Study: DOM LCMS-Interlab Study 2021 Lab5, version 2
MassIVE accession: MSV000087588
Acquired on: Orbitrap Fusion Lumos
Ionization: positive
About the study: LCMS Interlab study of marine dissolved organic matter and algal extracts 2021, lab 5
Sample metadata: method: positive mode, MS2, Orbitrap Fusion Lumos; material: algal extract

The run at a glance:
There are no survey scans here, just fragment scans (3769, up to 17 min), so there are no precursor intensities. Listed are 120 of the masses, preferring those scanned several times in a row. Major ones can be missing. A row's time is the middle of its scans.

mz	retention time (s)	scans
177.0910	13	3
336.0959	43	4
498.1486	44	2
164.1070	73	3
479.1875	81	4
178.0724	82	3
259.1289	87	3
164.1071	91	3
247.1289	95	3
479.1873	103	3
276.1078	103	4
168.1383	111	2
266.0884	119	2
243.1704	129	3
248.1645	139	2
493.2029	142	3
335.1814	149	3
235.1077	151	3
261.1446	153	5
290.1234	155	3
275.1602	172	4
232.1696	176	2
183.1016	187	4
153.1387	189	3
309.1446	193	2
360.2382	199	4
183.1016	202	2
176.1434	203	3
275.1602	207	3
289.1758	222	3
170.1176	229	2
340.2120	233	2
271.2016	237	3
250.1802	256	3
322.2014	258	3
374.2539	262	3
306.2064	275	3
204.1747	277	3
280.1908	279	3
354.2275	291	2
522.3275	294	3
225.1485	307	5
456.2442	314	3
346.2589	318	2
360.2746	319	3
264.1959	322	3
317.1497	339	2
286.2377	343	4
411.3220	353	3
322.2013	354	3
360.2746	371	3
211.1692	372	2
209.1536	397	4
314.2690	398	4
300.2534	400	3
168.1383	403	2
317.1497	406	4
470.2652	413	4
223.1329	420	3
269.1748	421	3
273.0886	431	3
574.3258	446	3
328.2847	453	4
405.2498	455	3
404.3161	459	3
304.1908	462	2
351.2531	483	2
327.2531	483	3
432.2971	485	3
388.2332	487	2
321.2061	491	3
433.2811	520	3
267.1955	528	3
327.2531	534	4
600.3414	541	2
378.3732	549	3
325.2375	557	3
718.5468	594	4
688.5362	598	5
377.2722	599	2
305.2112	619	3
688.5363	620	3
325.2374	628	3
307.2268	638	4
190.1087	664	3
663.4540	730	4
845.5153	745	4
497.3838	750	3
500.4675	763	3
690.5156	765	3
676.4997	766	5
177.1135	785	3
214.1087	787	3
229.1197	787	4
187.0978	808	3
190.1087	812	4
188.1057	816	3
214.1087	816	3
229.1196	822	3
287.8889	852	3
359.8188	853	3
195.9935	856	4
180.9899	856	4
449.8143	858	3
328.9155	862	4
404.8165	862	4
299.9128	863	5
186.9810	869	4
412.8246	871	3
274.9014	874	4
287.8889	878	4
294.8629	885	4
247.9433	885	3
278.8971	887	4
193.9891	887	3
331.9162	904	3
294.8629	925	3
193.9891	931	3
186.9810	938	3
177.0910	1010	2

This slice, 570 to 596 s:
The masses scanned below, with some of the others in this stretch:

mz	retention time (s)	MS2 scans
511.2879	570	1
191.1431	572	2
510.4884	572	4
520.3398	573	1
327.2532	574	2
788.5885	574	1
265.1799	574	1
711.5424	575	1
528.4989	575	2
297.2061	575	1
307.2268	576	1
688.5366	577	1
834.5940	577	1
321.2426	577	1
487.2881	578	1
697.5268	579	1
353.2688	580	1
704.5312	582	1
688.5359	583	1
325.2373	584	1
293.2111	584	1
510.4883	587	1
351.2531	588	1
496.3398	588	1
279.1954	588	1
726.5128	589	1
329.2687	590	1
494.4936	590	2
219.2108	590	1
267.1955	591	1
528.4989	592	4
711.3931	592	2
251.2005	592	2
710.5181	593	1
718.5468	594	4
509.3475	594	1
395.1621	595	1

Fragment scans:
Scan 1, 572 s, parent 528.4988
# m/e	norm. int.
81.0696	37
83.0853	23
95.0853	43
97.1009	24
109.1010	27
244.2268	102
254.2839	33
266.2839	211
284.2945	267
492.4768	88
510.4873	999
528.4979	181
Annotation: Ion formula C32H66NO4+; adduct and structure open. Likely class: Sphingolipids.
Assigned peaks: 528.4979 = C32H66NO4+ precursor; 510.4873 = C32H64NO3+ loss of H2O; 492.4768 = C32H62NO2+ loss of 2 H2O; 284.2945 = C18H38NO+; 266.2839 = C18H36N+; 244.2268 = C14H30NO2+; 95.0853 = C7H11+

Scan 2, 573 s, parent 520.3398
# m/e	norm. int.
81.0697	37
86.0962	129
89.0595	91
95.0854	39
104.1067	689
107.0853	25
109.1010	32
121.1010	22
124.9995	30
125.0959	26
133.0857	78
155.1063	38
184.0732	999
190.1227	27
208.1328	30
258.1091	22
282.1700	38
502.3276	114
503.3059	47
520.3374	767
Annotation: LPC 18:2, C26H50NO7P, [M+H]+; lysophosphatidylcholine by its class-specific fragments. Double-bond position and branching are not determined.
Assigned peaks: 520.3374 = C26H51NO7P+ precursor; 502.3276 = C26H49NO6P+ loss of H2O; 184.0732 = C5H15NO4P+; 104.1067 = C5H14NO+; 86.0962 = C5H12N+

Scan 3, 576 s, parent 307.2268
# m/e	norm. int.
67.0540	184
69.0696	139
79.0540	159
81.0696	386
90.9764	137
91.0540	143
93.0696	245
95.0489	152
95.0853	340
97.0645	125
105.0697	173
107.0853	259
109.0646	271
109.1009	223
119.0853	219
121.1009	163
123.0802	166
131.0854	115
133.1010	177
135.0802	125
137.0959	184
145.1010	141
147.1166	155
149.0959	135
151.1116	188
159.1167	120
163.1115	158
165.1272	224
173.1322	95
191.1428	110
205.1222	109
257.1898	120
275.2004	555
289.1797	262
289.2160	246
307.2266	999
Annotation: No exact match. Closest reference: FA 18:3;O2 ([M+H-H2O]+ 293.2111), shifted by +14.0157 (+CH2). (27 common, 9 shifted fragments) That gives C19H31O3+. Reads as one more CH2 (methylated form or homolog). Treat the relationship as a lead only.
Assigned peaks: 307.2266 = C19H31O3+ precursor; 289.2160 = C19H29O2+ loss of H2O; 275.2004 = C18H27O2+ loss of CH4O; 205.1222 = C13H17O2+; 191.1428 = C13H19O+; 173.1322 = C13H17+; 165.1272 = C11H17O+; 163.1115 = C11H15O+; 159.1167 = C12H15+; 151.1116 = C10H15O+; 149.0959 = C10H13O+; 147.1166 = C11H15+; 145.1010 = C11H13+; 137.0959 = C9H13O+; 135.0802 = C9H11O+; 133.1010 = C10H13+; 131.0854 = C10H11+; 123.0802 = C8H11O+; 121.1009 = C9H13+; 119.0853 = C9H11+; 109.1009 = C8H13+; 109.0646 = C7H9O+; 107.0853 = C8H11+; 105.0697 = C8H9+; 97.0645 = C6H9O+; 95.0853 = C7H11+; 95.0489 = C6H7O+; 93.0696 = C7H9+; 91.0540 = C7H7+; 81.0696 = C6H9+; 79.0540 = C6H7+; 69.0696 = C5H9+; 67.0540 = C5H7+

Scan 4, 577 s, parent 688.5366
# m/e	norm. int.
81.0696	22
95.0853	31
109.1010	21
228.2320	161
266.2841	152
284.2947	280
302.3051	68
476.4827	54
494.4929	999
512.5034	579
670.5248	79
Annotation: [M+H]+ of C38H73NO9; probably alpha-glucuronyl ceramide, CCCCCCCCCCCCCCCC(O)C(COC1OC(C(=O)O)C(O)C(O)C1O)NC(=O)CCCCCCCCCCCCC or a near isomer.
Assigned peaks: 670.5248 = C38H72NO8+ loss of H2O; 512.5034 = C32H66NO3+; 494.4929 = C32H64NO2+; 476.4827 = C32H62NO+; 302.3051 = C18H40NO2+; 284.2947 = C18H38NO+; 266.2841 = C18H36N+; 228.2320 = C14H30NO+

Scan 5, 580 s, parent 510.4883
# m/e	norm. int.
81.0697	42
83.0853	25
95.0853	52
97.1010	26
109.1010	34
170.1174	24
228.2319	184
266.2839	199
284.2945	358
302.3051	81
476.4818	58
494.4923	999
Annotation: Ion formula C32H64NO3+; adduct and structure open.

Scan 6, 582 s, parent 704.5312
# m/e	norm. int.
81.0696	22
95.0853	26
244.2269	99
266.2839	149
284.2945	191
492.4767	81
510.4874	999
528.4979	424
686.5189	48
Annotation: Tentatively Alpha-Galactouronosylceramide II, CCCCCCCCCCCCCCCC(O)C(COC1OC(C(=O)O)C(O)C(O)C1O)NC(=O)C(O)CCCCCCCCCCCC or a related isomer (C38H73NO10, [M+H]+). Likely class: Sphingolipids.
Assigned peaks: 686.5189 = C38H72NO9+ loss of H2O; 528.4979 = C32H66NO4+; 510.4874 = C32H64NO3+; 492.4767 = C32H62NO2+; 284.2945 = C18H38NO+; 266.2839 = C18H36N+; 244.2269 = C14H30NO2+

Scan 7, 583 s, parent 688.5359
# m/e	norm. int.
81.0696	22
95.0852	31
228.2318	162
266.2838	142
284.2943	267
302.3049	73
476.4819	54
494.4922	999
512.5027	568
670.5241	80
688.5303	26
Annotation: [M+H]+ of C38H73NO9; probably alpha-glucuronyl ceramide, CCCCCCCCCCCCCCCC(O)C(COC1OC(C(=O)O)C(O)C(O)C1O)NC(=O)CCCCCCCCCCCCC or a near isomer. Likely class: Sphingolipids.
Assigned peaks: 688.5303 = C38H74NO9+ precursor; 670.5241 = C38H72NO8+ loss of H2O; 512.5027 = C32H66NO3+; 494.4922 = C32H64NO2+; 476.4819 = C32H62NO+; 302.3049 = C18H40NO2+; 284.2943 = C18H38NO+; 266.2838 = C18H36N+; 228.2318 = C14H30NO+

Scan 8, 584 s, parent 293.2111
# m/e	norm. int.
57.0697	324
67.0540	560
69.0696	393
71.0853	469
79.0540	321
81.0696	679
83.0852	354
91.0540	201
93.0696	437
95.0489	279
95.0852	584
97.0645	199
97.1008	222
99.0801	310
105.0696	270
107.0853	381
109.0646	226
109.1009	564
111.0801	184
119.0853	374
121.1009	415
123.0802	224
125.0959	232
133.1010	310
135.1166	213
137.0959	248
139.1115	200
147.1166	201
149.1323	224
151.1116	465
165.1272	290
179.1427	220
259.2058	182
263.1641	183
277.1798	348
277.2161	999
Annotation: Ion formula C18H29O3+; adduct and structure open. May be an in-source fragment.
Assigned peaks: 277.1798 = C17H25O3+ loss of CH4; 263.1641 = C16H23O3+ loss of C2H6; 179.1427 = C12H19O+; 165.1272 = C11H17O+; 151.1116 = C10H15O+; 149.1323 = C11H17+; 147.1166 = C11H15+; 139.1115 = C9H15O+; 137.0959 = C9H13O+; 135.1166 = C10H15+; 133.1010 = C10H13+; 125.0959 = C8H13O+; 123.0802 = C8H11O+; 121.1009 = C9H13+; 119.0853 = C9H11+; 111.0801 = C7H11O+; 109.1009 = C8H13+; 109.0646 = C7H9O+; 107.0853 = C8H11+; 105.0696 = C8H9+; 99.0801 = C6H11O+; 97.1008 = C7H13+; 97.0645 = C6H9O+; 95.0852 = C7H11+; 95.0489 = C6H7O+; 93.0696 = C7H9+; 91.0540 = C7H7+; 83.0852 = C6H11+; 81.0696 = C6H9+; 79.0540 = C6H7+; 71.0853 = C5H11+; 69.0696 = C5H9+; 67.0540 = C5H7+; 57.0697 = C4H9+

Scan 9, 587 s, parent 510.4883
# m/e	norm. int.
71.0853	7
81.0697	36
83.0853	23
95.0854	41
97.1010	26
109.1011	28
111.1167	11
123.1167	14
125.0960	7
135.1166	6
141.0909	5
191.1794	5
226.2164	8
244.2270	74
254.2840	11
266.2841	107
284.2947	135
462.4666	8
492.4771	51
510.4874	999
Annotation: Ion formula C32H64NO3+; adduct and structure open. Likely class: Sphingolipids.
Assigned peaks: 510.4874 = C32H64NO3+ precursor; 492.4771 = C32H62NO2+ loss of H2O; 462.4666 = C31H60NO+ loss of CH4O2; 284.2947 = C18H38NO+; 266.2841 = C18H36N+; 254.2840 = C17H36N+; 244.2270 = C14H30NO2+; 226.2164 = C14H28NO+; 135.1166 = C10H15+; 125.0960 = C8H13O+; 123.1167 = C9H15+; 111.1167 = C8H15+; 109.1011 = C8H13+; 97.1010 = C7H13+; 95.0854 = C7H11+; 83.0853 = C6H11+; 81.0697 = C6H9+; 71.0853 = C5H11+

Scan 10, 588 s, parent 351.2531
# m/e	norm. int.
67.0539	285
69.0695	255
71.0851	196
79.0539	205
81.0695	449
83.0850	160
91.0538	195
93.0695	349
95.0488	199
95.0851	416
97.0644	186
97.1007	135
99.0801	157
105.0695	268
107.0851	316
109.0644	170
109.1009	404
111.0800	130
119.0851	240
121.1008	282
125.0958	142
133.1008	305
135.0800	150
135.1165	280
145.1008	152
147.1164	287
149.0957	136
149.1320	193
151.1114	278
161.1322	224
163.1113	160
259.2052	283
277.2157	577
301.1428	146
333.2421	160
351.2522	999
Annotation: Ion formula C21H35O4+; adduct and structure open.
Assigned peaks: 351.2522 = C21H35O4+ precursor; 333.2421 = C21H33O3+ loss of H2O; 277.2157 = C18H29O2+ loss of C3H6O2; 259.2052 = C18H27O+ loss of C3H8O3; 163.1113 = C11H15O+; 161.1322 = C12H17+; 151.1114 = C10H15O+; 149.1320 = C11H17+; 149.0957 = C10H13O+; 147.1164 = C11H15+; 145.1008 = C11H13+; 135.1165 = C10H15+; 135.0800 = C9H11O+; 133.1008 = C10H13+; 125.0958 = C8H13O+; 121.1008 = C9H13+; 119.0851 = C9H11+; 111.0800 = C7H11O+; 109.1009 = C8H13+; 109.0644 = C7H9O+; 107.0851 = C8H11+; 105.0695 = C8H9+; 99.0801 = C6H11O+; 97.1007 = C7H13+; 97.0644 = C6H9O+; 95.0851 = C7H11+; 95.0488 = C6H7O+; 93.0695 = C7H9+; 91.0538 = C7H7+; 83.0850 = C6H11+; 81.0695 = C6H9+; 79.0539 = C6H7+; 71.0851 = C5H11+; 69.0695 = C5H9+; 67.0539 = C5H7+

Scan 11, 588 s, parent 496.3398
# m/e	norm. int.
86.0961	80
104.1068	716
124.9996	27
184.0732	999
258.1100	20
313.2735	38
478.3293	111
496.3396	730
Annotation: lysophosphatidylcholine; LPC 16:0; C24H50NO7P; [M+H]+. Branching and the place of the chain on the backbone are not determined.
Assigned peaks: 496.3396 = C24H51NO7P+ precursor; 478.3293 = C24H49NO6P+ loss of H2O; 184.0732 = C5H15NO4P+; 104.1068 = C5H14NO+; 86.0961 = C5H12N+

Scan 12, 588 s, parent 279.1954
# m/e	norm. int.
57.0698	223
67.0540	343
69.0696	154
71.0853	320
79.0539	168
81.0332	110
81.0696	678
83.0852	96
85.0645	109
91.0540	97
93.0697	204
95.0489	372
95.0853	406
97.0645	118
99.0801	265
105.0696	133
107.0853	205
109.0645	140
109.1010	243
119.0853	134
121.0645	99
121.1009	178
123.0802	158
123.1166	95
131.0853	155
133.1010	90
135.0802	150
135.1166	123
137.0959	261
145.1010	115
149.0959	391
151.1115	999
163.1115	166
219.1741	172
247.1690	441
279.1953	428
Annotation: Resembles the [M+H]+ spectrum of FA 18:3;O (m/z 295.2268); the precursor differs by -CH4. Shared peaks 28, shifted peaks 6. Ion C17H27O3+, neutral C17H26O3. The scaffold is a hypothesis.
Assigned peaks: 279.1953 = C17H27O3+ precursor; 163.1115 = C11H15O+; 151.1115 = C10H15O+; 149.0959 = C10H13O+; 145.1010 = C11H13+; 135.1166 = C10H15+; 135.0802 = C9H11O+; 133.1010 = C10H13+; 131.0853 = C10H11+; 123.1166 = C9H15+; 123.0802 = C8H11O+; 121.1009 = C9H13+; 119.0853 = C9H11+; 109.1010 = C8H13+; 109.0645 = C7H9O+; 107.0853 = C8H11+; 105.0696 = C8H9+; 99.0801 = C6H11O+; 97.0645 = C6H9O+; 95.0853 = C7H11+; 95.0489 = C6H7O+; 93.0697 = C7H9+; 91.0540 = C7H7+; 83.0852 = C6H11+; 81.0696 = C6H9+; 81.0332 = C5H5O+; 79.0539 = C6H7+; 71.0853 = C5H11+; 69.0696 = C5H9+; 67.0540 = C5H7+; 57.0698 = C4H9+

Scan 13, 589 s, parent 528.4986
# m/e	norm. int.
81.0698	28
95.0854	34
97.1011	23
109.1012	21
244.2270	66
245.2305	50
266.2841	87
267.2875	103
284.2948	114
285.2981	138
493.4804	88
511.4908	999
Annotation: Ion formula C32H66NO4+; adduct and structure open. Some main peaks are unassigned, so the spectrum may be mixed.

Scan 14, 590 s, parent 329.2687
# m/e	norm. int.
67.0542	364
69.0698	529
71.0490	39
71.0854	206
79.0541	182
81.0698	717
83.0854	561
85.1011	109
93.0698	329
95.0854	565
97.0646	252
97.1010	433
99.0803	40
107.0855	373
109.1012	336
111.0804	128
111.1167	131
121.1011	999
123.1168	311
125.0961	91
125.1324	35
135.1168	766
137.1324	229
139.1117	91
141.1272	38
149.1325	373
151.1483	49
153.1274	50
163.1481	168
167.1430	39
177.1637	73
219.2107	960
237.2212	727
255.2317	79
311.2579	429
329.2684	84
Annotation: Ion formula C19H37O4+; adduct and structure open.
Assigned peaks: 329.2684 = C19H37O4+ precursor; 311.2579 = C19H35O3+ loss of H2O; 255.2317 = C16H31O2+ loss of C3H6O2; 237.2212 = C16H29O+ loss of C3H8O3; 219.2107 = C16H27+; 177.1637 = C13H21+; 163.1481 = C12H19+; 153.1274 = C10H17O+; 151.1483 = C11H19+; 149.1325 = C11H17+; 139.1117 = C9H15O+; 137.1324 = C10H17+; 135.1168 = C10H15+; 125.0961 = C8H13O+; 123.1168 = C9H15+; 121.1011 = C9H13+; 111.1167 = C8H15+; 111.0804 = C7H11O+; 109.1012 = C8H13+; 107.0855 = C8H11+; 99.0803 = C6H11O+; 97.1010 = C7H13+; 97.0646 = C6H9O+; 95.0854 = C7H11+; 93.0698 = C7H9+; 85.1011 = C6H13+; 83.0854 = C6H11+; 81.0698 = C6H9+; 79.0541 = C6H7+; 71.0854 = C5H11+; 69.0698 = C5H9+; 67.0542 = C5H7+

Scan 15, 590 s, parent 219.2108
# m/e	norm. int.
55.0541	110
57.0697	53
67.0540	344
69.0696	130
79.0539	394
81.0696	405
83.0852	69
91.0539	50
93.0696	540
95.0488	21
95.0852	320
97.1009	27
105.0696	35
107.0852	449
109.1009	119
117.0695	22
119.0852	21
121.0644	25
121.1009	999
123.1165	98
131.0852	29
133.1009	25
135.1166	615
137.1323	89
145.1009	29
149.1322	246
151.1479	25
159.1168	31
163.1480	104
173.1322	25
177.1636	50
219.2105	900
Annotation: Ion formula C16H27+; adduct and structure open. May be an in-source fragment.
Assigned peaks: 219.2105 = C16H27+ precursor; 177.1636 = C13H21+ loss of C3H6; 163.1480 = C12H19+ loss of C4H8; 149.1322 = C11H17+ loss of C5H10; 137.1323 = C10H17+ loss of C6H10; 135.1166 = C10H15+ loss of C6H12; 123.1165 = C9H15+ loss of C7H12; 121.1009 = C9H13+ loss of C7H14; 109.1009 = C8H13+; 107.0852 = C8H11+; 95.0852 = C7H11+; 93.0696 = C7H9+; 91.0539 = C7H7+; 83.0852 = C6H11+; 81.0696 = C6H9+; 79.0539 = C6H7+; 69.0696 = C5H9+; 67.0540 = C5H7+; 57.0697 = C4H9+; 55.0541 = C4H7+

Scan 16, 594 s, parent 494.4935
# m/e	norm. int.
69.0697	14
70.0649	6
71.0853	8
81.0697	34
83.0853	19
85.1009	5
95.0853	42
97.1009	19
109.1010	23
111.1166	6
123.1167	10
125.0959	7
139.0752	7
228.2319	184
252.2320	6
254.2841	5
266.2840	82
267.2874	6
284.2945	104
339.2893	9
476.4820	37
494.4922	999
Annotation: Ion formula C32H64NO2+; adduct and structure open. May be an in-source fragment.
Assigned peaks: 494.4922 = C32H64NO2+ precursor; 476.4820 = C32H62NO+ loss of H2O; 284.2945 = C18H38NO+; 266.2840 = C18H36N+; 228.2319 = C14H30NO+; 123.1167 = C9H15+; 109.1010 = C8H13+; 97.1009 = C7H13+; 95.0853 = C7H11+; 83.0853 = C6H11+; 81.0697 = C6H9+; 71.0853 = C5H11+; 69.0697 = C5H9+

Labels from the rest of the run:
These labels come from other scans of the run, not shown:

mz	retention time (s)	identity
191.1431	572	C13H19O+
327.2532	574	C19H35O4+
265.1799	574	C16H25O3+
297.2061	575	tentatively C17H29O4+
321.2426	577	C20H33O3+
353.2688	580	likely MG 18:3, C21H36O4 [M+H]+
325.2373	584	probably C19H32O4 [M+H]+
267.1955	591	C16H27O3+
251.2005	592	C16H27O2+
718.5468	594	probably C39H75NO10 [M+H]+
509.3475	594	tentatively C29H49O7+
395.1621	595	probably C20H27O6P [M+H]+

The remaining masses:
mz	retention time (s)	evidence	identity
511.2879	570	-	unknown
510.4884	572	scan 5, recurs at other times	probably C32H64NO3+ (perhaps background, or a peak's tail)
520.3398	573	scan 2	LPC 18:2, C26H50NO7P [M+H]+
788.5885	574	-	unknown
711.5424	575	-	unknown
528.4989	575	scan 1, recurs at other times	C32H66NO4+ (perhaps background, or a peak's tail)
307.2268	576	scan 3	C19H31O3+
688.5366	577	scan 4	likely alpha-glucuronyl ceramide or an isomer, C38H73NO9 [M+H]+
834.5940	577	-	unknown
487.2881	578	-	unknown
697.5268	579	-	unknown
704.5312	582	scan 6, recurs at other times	tentatively Alpha-Galactouronosylceramide II or an isomer, C38H73NO10 [M+H]+ (perhaps background, or a peak's tail)
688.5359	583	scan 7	likely alpha-glucuronyl ceramide or an isomer, C38H73NO9 [M+H]+
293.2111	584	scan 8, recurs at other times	C18H29O3+ (perhaps background, or a peak's tail)
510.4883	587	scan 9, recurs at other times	C32H64NO3+ (perhaps background, or a peak's tail)
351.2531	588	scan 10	C21H35O4+
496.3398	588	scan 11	LPC 16:0, C24H50NO7P [M+H]+
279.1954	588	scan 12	probably C17H26O3 [M+H]+
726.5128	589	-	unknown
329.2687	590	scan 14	C19H37O4+
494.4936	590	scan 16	C32H64NO2+
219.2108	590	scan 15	C16H27+
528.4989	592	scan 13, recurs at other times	probably C32H66NO4+ (the spectrum may be mixed) (perhaps background, or a peak's tail)
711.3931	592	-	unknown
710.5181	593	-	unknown